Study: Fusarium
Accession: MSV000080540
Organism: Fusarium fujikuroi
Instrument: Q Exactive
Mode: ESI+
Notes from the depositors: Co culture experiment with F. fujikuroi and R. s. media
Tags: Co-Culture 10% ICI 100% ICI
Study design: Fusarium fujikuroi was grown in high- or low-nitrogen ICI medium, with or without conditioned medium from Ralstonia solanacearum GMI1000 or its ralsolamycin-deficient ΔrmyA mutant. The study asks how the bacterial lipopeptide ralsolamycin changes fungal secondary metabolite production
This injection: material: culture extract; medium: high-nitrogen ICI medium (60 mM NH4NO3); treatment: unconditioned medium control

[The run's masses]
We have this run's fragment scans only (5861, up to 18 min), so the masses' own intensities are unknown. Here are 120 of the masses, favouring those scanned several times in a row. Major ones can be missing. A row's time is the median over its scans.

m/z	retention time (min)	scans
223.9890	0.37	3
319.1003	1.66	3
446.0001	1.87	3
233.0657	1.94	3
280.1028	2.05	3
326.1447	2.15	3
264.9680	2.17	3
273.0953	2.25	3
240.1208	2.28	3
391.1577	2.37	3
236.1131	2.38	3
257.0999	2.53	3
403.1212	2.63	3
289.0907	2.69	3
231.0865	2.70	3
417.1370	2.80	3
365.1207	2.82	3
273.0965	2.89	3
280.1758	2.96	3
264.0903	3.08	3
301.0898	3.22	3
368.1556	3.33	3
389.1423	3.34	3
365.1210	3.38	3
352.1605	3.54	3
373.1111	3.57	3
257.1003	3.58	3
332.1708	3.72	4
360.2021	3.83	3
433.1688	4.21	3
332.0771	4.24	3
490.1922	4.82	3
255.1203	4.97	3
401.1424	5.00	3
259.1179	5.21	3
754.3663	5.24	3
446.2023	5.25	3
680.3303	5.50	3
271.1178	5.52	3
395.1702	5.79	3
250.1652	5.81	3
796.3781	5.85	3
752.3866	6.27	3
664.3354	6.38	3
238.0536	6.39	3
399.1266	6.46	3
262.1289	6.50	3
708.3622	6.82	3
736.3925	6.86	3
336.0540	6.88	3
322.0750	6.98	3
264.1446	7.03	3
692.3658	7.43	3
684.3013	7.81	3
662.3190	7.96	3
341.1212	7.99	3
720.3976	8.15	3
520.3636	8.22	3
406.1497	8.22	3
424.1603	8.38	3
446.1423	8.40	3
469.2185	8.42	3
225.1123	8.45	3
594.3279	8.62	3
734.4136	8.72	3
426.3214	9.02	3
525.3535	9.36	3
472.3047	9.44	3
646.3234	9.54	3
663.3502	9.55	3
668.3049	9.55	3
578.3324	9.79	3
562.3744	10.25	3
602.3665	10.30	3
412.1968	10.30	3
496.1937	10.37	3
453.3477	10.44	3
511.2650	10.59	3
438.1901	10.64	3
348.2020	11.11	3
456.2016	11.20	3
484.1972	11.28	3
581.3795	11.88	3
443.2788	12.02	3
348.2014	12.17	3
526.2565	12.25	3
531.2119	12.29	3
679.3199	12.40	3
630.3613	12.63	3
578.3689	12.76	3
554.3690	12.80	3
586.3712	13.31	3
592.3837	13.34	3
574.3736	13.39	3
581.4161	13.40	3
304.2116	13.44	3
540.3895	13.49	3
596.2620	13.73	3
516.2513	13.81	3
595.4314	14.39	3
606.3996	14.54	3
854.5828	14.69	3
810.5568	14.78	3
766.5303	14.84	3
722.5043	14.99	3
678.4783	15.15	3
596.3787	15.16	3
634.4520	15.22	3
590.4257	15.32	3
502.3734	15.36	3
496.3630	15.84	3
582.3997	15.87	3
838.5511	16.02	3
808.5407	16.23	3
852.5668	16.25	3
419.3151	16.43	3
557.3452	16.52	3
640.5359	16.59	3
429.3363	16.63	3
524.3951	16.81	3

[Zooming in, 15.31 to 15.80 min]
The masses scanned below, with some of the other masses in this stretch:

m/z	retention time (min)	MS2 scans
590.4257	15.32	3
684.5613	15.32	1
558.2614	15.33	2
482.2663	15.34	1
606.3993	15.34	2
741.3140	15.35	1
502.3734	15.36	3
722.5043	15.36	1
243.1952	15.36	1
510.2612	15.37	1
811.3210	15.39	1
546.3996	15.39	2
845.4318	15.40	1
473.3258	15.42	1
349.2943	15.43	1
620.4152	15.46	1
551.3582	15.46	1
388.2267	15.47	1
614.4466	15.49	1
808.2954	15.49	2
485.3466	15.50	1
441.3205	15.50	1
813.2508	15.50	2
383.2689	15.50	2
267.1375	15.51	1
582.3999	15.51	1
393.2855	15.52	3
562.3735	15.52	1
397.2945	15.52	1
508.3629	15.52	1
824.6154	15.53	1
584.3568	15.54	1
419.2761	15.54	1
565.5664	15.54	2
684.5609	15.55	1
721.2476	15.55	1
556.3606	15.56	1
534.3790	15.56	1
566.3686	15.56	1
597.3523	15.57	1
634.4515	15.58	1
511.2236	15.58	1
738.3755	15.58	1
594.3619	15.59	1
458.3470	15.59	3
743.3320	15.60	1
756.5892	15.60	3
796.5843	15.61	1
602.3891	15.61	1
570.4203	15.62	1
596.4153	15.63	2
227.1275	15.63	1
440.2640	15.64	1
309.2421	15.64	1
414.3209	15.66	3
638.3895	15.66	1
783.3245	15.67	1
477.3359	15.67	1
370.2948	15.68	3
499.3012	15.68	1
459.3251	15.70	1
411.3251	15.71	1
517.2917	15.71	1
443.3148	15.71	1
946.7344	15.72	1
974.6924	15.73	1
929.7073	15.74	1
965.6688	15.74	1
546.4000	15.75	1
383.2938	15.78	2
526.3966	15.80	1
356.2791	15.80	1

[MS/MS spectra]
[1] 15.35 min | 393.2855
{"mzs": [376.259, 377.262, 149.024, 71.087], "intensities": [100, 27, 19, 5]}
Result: Precursor loses NH3 to 376.259. Tentative composition C21H37N4O3+. Estimated probability 0.64.
Ranked candidates for C21H33N3O3 [M+NH4]+:
- CC(C)(C)C(=O)Nc1cc(NC(=O)C(C)(C)C)cc(NC(=O)C(C)(C)C)c1 0.25
- other 0.75

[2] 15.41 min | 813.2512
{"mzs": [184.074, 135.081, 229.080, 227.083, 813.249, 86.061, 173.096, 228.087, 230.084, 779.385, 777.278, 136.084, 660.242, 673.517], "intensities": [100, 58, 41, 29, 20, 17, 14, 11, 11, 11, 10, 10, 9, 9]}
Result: Precursor loses HCl to 777.278. Fragments with one fitting formula: 135.081 C9H11O+, 86.061 C4H8NO+. Formula: undetermined. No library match.

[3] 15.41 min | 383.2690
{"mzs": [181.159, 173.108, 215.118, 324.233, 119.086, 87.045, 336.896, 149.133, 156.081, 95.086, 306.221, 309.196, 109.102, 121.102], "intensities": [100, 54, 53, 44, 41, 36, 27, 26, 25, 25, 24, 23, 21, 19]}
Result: Precursor ion composition C24H35N2O2+; no structure assigned.

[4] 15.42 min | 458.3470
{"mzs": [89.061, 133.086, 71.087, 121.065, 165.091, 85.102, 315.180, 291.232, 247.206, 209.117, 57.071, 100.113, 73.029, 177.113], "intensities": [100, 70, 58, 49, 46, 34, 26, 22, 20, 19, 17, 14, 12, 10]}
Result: Tentatively CCCCCCCCCc1ccc(OCCOCCOCCOCCOCCO)cc1 or a related isomer (C25H44O6, [M+NH4]+). Estimated probability 0.51.
Ranked candidates for C25H44O6 [M+NH4]+:
- CCCCCCCCCc1ccc(OCCOCCOCCOCCOCCO)cc1 0.17
- CCCCCCC(C)(C)c1ccc(OCCOCCOCCOCCOCCO)cc1 0.13
- other 0.70

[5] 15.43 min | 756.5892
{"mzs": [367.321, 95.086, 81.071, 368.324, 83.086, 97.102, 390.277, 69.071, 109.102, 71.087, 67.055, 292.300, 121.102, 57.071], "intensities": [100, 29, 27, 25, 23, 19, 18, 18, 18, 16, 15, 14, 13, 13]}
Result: Likely formula C43H82NO7P ([M+H]+, ion C43H83NO7P+). Estimated probability 0.98.

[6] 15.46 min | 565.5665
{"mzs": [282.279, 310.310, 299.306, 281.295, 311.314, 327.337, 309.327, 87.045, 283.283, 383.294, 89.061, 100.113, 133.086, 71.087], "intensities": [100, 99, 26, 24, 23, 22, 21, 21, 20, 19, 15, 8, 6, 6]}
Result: Likely N-[2-(hexadecanoylamino)ethyl]octadecanamide, CCCCCCCCCCCCCCCCCC(=O)NCCNC(=O)CCCCCCCCCCCCCCC or a close isomer (C36H72N2O2, [M+H]+). Estimated probability 0.71.

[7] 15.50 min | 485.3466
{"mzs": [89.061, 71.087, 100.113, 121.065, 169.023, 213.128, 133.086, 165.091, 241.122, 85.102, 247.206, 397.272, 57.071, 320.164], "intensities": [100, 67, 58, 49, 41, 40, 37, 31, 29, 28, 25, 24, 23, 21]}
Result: Tentatively CCCCCCCCCc1ccc(OCCOCCOCCOCCOCCOCCO)cc1 or a related isomer (C27H48O7, [M+H]+). This scan alone may not settle the call. Estimated probability 0.52.
Ranked candidates for C27H48O7 [M+H]+:
- CCCCCCCCCc1ccc(OCCOCCOCCOCCOCCOCCO)cc1 0.29
- CCCCCCC(C)(C)c1ccc(OCCOCCOCCOCCOCCOCCO)cc1 0.11
- CCC(C)CCC(CC)c1ccc(OCCOCCOCCOCCOCCOCCO)cc1 0.03
- other 0.57

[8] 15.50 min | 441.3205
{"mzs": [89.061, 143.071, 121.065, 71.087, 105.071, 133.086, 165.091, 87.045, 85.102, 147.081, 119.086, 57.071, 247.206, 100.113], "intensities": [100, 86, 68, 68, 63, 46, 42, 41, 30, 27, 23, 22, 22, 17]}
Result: Tentatively CCCCCCCCCc1ccc(OCCOCCOCCOCCOCCO)cc1 or a related isomer (C25H44O6, [M+H]+). Estimated probability 0.52. Class: Phenol ethers.
Ranked candidates for C25H44O6 [M+H]+:
- CCCCCCCCCc1ccc(OCCOCCOCCOCCOCCO)cc1 0.41
- other 0.59

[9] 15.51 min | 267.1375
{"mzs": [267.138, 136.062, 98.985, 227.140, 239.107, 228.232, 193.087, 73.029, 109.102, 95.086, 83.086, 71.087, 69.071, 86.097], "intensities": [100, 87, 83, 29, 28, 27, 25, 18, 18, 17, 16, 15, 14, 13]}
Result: Precursor loses C2H4 to 239.107. Fragments with one fitting formula: 136.062 C5H6N5+, 109.102 C8H13+, 95.086 C7H11+, 83.086 C6H11+, 73.029 C3H5O2+. Possible markers: 136.062 (protonated adenine). Formula: undetermined. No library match.

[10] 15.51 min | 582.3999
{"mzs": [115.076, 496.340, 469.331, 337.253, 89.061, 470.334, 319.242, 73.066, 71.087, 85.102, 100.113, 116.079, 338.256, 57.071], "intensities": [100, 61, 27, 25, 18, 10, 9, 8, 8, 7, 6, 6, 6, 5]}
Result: Likely formula C32H52O8 ([M+NH4]+, ion C32H56NO8+). This ion alone may not settle the call. Estimated probability 0.77.

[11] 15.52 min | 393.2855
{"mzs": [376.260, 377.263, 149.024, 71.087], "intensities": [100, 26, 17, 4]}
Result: Tentative composition C21H37N4O3+. Estimated probability 0.64.
Ranked candidates for C21H33N3O3 [M+NH4]+:
- CC(C)(C)C(=O)Nc1cc(NC(=O)C(C)(C)C)cc(NC(=O)C(C)(C)C)c1 0.25
- other 0.75

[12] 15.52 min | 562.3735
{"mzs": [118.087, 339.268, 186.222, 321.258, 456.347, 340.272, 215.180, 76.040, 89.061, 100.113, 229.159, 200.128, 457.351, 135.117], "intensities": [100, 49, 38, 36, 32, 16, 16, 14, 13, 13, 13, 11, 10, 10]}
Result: Tentative composition C32H52NO7+. This ion alone may not settle the call. Estimated probability 0.62.

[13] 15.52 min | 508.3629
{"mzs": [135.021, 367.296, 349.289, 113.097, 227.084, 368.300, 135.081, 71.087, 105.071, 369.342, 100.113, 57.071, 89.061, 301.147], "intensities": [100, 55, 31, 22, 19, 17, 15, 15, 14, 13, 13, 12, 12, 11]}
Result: Tentative composition C29H50NO6+.

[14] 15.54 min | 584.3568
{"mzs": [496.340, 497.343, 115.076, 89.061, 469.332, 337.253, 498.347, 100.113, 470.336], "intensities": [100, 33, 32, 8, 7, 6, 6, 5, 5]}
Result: Tentative composition C32H51NNaO7+. This ion alone may not settle the call. Estimated probability 0.63.

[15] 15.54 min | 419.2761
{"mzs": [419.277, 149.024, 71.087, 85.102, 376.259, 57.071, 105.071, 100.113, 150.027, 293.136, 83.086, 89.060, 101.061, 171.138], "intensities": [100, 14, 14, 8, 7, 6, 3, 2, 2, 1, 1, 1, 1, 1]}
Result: Likely formula C23H40O5 ([M+Na]+, ion C23H40NaO5+). This ion alone may not settle the call. Estimated probability 0.92.

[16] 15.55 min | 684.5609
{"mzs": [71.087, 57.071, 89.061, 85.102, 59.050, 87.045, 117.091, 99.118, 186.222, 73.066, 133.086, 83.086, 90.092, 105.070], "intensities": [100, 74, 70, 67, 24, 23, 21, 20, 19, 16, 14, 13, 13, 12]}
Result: Likely formula C36H74O10 ([M+NH4]+, ion C36H78NO10+). Estimated probability 0.98.
Ranked candidates for C36H74O10 [M+NH4]+:
- CCCCCCCCCCCCOCC(C)OCC(C)OCC(C)OCC(C)OCC(C)OCC(C)OCCOCCOCCO 0.23
- CCCCCCCCCCCCCCCCCCOCCOCCOCCOCCOCCOCCOCCOCCOCCO 0.06
- CCCCCCCCCCCCCCOCC(C)OCC(C)OCC(C)OCC(C)OCCOCCOCCOCCOCCO 0.04
- other 0.67

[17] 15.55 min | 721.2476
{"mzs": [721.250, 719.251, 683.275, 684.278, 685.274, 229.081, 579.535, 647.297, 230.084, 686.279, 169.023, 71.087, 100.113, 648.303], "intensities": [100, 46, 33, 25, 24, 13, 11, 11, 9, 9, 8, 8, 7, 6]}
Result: Precursor loses HCl to 685.274. Fragments with one fitting formula: 100.113 C6H14N+. Formula: undetermined. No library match.

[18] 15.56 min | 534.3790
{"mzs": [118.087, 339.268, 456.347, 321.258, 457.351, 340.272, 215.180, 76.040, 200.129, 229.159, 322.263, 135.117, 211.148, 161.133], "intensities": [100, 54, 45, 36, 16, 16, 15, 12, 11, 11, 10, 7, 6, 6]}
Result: Likely formula C31H51NO6 ([M+H]+, ion C31H52NO6+). Estimated probability 0.96. Class: Steroids and steroid derivatives.

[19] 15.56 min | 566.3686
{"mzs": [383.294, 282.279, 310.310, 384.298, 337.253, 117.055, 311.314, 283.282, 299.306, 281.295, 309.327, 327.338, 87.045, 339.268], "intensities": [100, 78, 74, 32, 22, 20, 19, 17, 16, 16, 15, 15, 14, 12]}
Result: Fragments with one fitting formula: 117.055 C5H9O3+, 87.045 C4H7O2+. Formula: undetermined. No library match.

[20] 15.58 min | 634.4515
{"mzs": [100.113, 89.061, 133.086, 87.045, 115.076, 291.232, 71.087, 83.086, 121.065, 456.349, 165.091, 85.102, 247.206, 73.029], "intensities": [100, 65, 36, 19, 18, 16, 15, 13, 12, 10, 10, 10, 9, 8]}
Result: Ion formula C33H64NO10+; adduct and structure open. Estimated probability 1.00.

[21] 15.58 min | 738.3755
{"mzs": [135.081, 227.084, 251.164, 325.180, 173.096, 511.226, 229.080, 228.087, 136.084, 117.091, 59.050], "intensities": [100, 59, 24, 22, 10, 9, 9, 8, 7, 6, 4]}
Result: Fragments with one fitting formula: 135.081 C9H11O+, 117.091 C6H13O2+. Formula: undetermined. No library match.

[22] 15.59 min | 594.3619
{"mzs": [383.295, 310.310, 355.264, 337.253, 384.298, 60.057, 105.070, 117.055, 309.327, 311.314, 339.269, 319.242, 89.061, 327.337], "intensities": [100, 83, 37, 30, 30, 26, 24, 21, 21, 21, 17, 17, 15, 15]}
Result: Fragments with one fitting formula: 117.055 C5H9O3+, 105.070 C8H9+, 89.061 C4H9O2+. Possible markers: 89.061 (polyethylene glycol unit). Formula: undetermined. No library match.

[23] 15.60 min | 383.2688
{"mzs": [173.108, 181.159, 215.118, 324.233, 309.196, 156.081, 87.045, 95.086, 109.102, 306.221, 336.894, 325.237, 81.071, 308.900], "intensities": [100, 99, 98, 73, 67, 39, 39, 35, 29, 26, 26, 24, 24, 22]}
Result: Level 4: C24H35N2O2+.

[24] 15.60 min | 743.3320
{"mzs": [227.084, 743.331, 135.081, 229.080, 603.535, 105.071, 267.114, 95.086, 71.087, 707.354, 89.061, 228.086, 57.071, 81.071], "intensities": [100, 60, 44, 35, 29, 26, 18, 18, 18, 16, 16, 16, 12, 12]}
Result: Fragments with one fitting formula: 135.081 C9H11O+, 105.071 C8H9+, 95.086 C7H11+, 89.061 C4H9O2+, 81.071 C6H9+. Possible markers: 89.061 (polyethylene glycol unit). Formula: undetermined. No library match.

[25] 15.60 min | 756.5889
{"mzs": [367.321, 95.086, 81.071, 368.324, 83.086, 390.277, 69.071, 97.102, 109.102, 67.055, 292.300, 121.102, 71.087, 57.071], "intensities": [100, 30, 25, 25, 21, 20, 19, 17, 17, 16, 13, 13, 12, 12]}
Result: Likely formula C43H82NO7P ([M+H]+, ion C43H83NO7P+). Estimated probability 0.98.

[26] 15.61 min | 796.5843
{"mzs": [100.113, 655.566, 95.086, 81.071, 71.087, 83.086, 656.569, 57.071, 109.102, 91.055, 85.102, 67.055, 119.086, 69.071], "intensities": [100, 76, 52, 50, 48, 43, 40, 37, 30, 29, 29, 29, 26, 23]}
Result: PE 40:4, C45H82NO8P, [M+H]+; phosphatidylethanolamine by its class-specific fragments. Only the total of carbons and double bonds is known.

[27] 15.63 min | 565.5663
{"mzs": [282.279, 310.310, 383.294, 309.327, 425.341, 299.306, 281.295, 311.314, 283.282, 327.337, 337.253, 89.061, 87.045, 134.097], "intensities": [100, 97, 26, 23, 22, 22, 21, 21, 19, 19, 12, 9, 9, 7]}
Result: Likely N-[2-(hexadecanoylamino)ethyl]octadecanamide, CCCCCCCCCCCCCCCCCC(=O)NCCNC(=O)CCCCCCCCCCCCCCC or a close isomer (C36H72N2O2, [M+H]+). Estimated probability 0.70.

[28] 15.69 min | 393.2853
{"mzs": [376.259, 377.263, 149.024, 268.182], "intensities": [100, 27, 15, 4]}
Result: Tentative composition C21H37N4O3+. Estimated probability 0.64.
Ranked candidates for C21H33N3O3 [M+NH4]+:
- CC(C)(C)C(=O)Nc1cc(NC(=O)C(C)(C)C)cc(NC(=O)C(C)(C)C)c1 0.25
- other 0.75

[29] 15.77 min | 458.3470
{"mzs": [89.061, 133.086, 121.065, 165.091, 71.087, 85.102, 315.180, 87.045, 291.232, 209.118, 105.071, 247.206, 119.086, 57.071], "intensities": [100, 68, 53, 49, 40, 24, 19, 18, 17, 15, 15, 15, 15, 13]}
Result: Ion formula C25H48NO6+; adduct and structure open. Estimated probability 1.00.

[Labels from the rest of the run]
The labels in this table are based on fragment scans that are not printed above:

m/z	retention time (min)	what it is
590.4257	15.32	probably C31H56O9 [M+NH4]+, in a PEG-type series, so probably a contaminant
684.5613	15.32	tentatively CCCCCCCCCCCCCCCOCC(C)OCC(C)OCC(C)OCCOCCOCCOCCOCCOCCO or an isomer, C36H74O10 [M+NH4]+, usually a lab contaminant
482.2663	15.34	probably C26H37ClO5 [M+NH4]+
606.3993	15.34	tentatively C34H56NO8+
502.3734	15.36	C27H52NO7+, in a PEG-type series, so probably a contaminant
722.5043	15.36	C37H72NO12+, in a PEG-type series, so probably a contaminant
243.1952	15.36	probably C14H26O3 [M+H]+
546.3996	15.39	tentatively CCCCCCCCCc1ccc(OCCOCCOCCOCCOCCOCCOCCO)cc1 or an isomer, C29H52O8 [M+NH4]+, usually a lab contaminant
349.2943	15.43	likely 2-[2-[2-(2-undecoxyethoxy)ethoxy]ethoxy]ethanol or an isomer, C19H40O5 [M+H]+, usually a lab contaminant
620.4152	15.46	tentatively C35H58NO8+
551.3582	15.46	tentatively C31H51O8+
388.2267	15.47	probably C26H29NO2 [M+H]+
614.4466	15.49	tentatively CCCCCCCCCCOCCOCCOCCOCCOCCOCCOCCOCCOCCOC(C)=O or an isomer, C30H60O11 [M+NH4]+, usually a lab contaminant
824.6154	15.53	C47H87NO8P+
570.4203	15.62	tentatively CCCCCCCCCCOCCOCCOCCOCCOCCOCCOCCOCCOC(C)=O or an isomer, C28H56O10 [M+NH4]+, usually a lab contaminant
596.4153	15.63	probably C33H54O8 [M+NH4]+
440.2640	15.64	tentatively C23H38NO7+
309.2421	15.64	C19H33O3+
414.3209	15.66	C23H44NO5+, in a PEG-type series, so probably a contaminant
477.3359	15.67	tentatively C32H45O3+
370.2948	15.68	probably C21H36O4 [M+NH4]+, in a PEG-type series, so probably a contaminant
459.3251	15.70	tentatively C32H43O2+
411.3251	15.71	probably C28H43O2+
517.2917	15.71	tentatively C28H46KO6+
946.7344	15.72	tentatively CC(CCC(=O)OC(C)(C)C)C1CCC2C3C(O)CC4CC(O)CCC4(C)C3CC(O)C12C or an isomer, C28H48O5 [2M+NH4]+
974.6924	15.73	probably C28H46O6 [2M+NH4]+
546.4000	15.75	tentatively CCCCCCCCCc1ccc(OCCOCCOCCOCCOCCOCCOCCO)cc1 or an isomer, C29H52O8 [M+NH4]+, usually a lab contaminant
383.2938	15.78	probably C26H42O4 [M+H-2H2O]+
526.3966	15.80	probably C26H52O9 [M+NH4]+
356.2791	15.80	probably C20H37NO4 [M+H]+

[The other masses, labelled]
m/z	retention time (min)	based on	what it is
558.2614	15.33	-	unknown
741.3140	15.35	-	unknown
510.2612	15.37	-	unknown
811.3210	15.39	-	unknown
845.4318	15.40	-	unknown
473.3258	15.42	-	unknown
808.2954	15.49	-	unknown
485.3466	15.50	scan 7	tentatively CCCCCCCCCc1ccc(OCCOCCOCCOCCOCCOCCO)cc1 or an isomer, C27H48O7 [M+H]+, usually a lab contaminant
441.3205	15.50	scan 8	tentatively CCCCCCCCCc1ccc(OCCOCCOCCOCCOCCO)cc1 or an isomer, C25H44O6 [M+H]+, usually a lab contaminant
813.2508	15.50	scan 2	unknown
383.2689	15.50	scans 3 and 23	C24H35N2O2+
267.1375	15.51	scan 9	unknown
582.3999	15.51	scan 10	probably C32H52O8 [M+NH4]+
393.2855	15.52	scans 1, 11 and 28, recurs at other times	tentatively C21H37N4O3+ (perhaps background, or a peak's tail)
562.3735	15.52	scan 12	tentatively C32H52NO7+
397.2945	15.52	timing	probably [M+H]+ of the molecule that gives 419.2761 (C23H40O5)
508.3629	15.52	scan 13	tentatively C29H50NO6+
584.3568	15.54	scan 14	tentatively C32H51NNaO7+
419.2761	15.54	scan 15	probably C23H40O5 [M+Na]+
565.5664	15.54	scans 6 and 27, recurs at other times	likely N-[2-(hexadecanoylamino)ethyl]octadecanamide or an isomer, C36H72N2O2 [M+H]+, usually a lab contaminant (perhaps background, or a peak's tail)
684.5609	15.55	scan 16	probably C36H74O10 [M+NH4]+
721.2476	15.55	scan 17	unknown
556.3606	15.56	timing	probably [M+Na]+ of the molecule that gives 534.3790 (C31H51NO6)
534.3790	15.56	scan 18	probably C31H51NO6 [M+H]+
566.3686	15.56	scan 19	unknown
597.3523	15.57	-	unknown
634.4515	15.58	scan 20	C33H64NO10+
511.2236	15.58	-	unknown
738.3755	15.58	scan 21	unknown
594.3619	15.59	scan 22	unknown
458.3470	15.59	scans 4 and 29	tentatively CCCCCCCCCc1ccc(OCCOCCOCCOCCOCCO)cc1 or an isomer, C25H44O6 [M+NH4]+, usually a lab contaminant
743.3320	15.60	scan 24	unknown
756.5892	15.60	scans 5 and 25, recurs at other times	probably C43H82NO7P [M+H]+ (perhaps background, or a peak's tail)
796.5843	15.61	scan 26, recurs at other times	PE 40:4, C45H82NO8P [M+H]+ (perhaps background, or a peak's tail)
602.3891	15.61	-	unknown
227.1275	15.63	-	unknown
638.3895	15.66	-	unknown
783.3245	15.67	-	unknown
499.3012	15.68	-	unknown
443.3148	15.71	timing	probably [M+H-2H2O]+ of the molecule that gives 974.6924 (C28H46O6)
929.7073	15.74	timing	probably [2M+H]+ of the molecule that gives 946.7344 (C28H48O5)
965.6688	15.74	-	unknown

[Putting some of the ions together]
- At 15.54 min, 2 masses probably come from one molecule, C23H40O5: 419.2761 [M+Na]+ and 397.2945 [M+H]+.
- At 15.56 min, 2 masses probably come from one molecule, C31H51NO6: 534.3790 [M+H]+ and 556.3606 [M+Na]+.
- At 15.72 min, 2 masses probably come from one molecule, tentatively CC(CCC(=O)OC(C)(C)C)C1CCC2C3C(O)CC4CC(O)CCC4(C)C3CC(O)C12C or an isomer (C28H48O5): 946.7344 [2M+NH4]+ and 929.7073 [2M+H]+.
- At 15.73 min, 2 masses probably come from one molecule, C28H46O6: 974.6924 [2M+NH4]+ and 443.3148 [M+H-2H2O]+.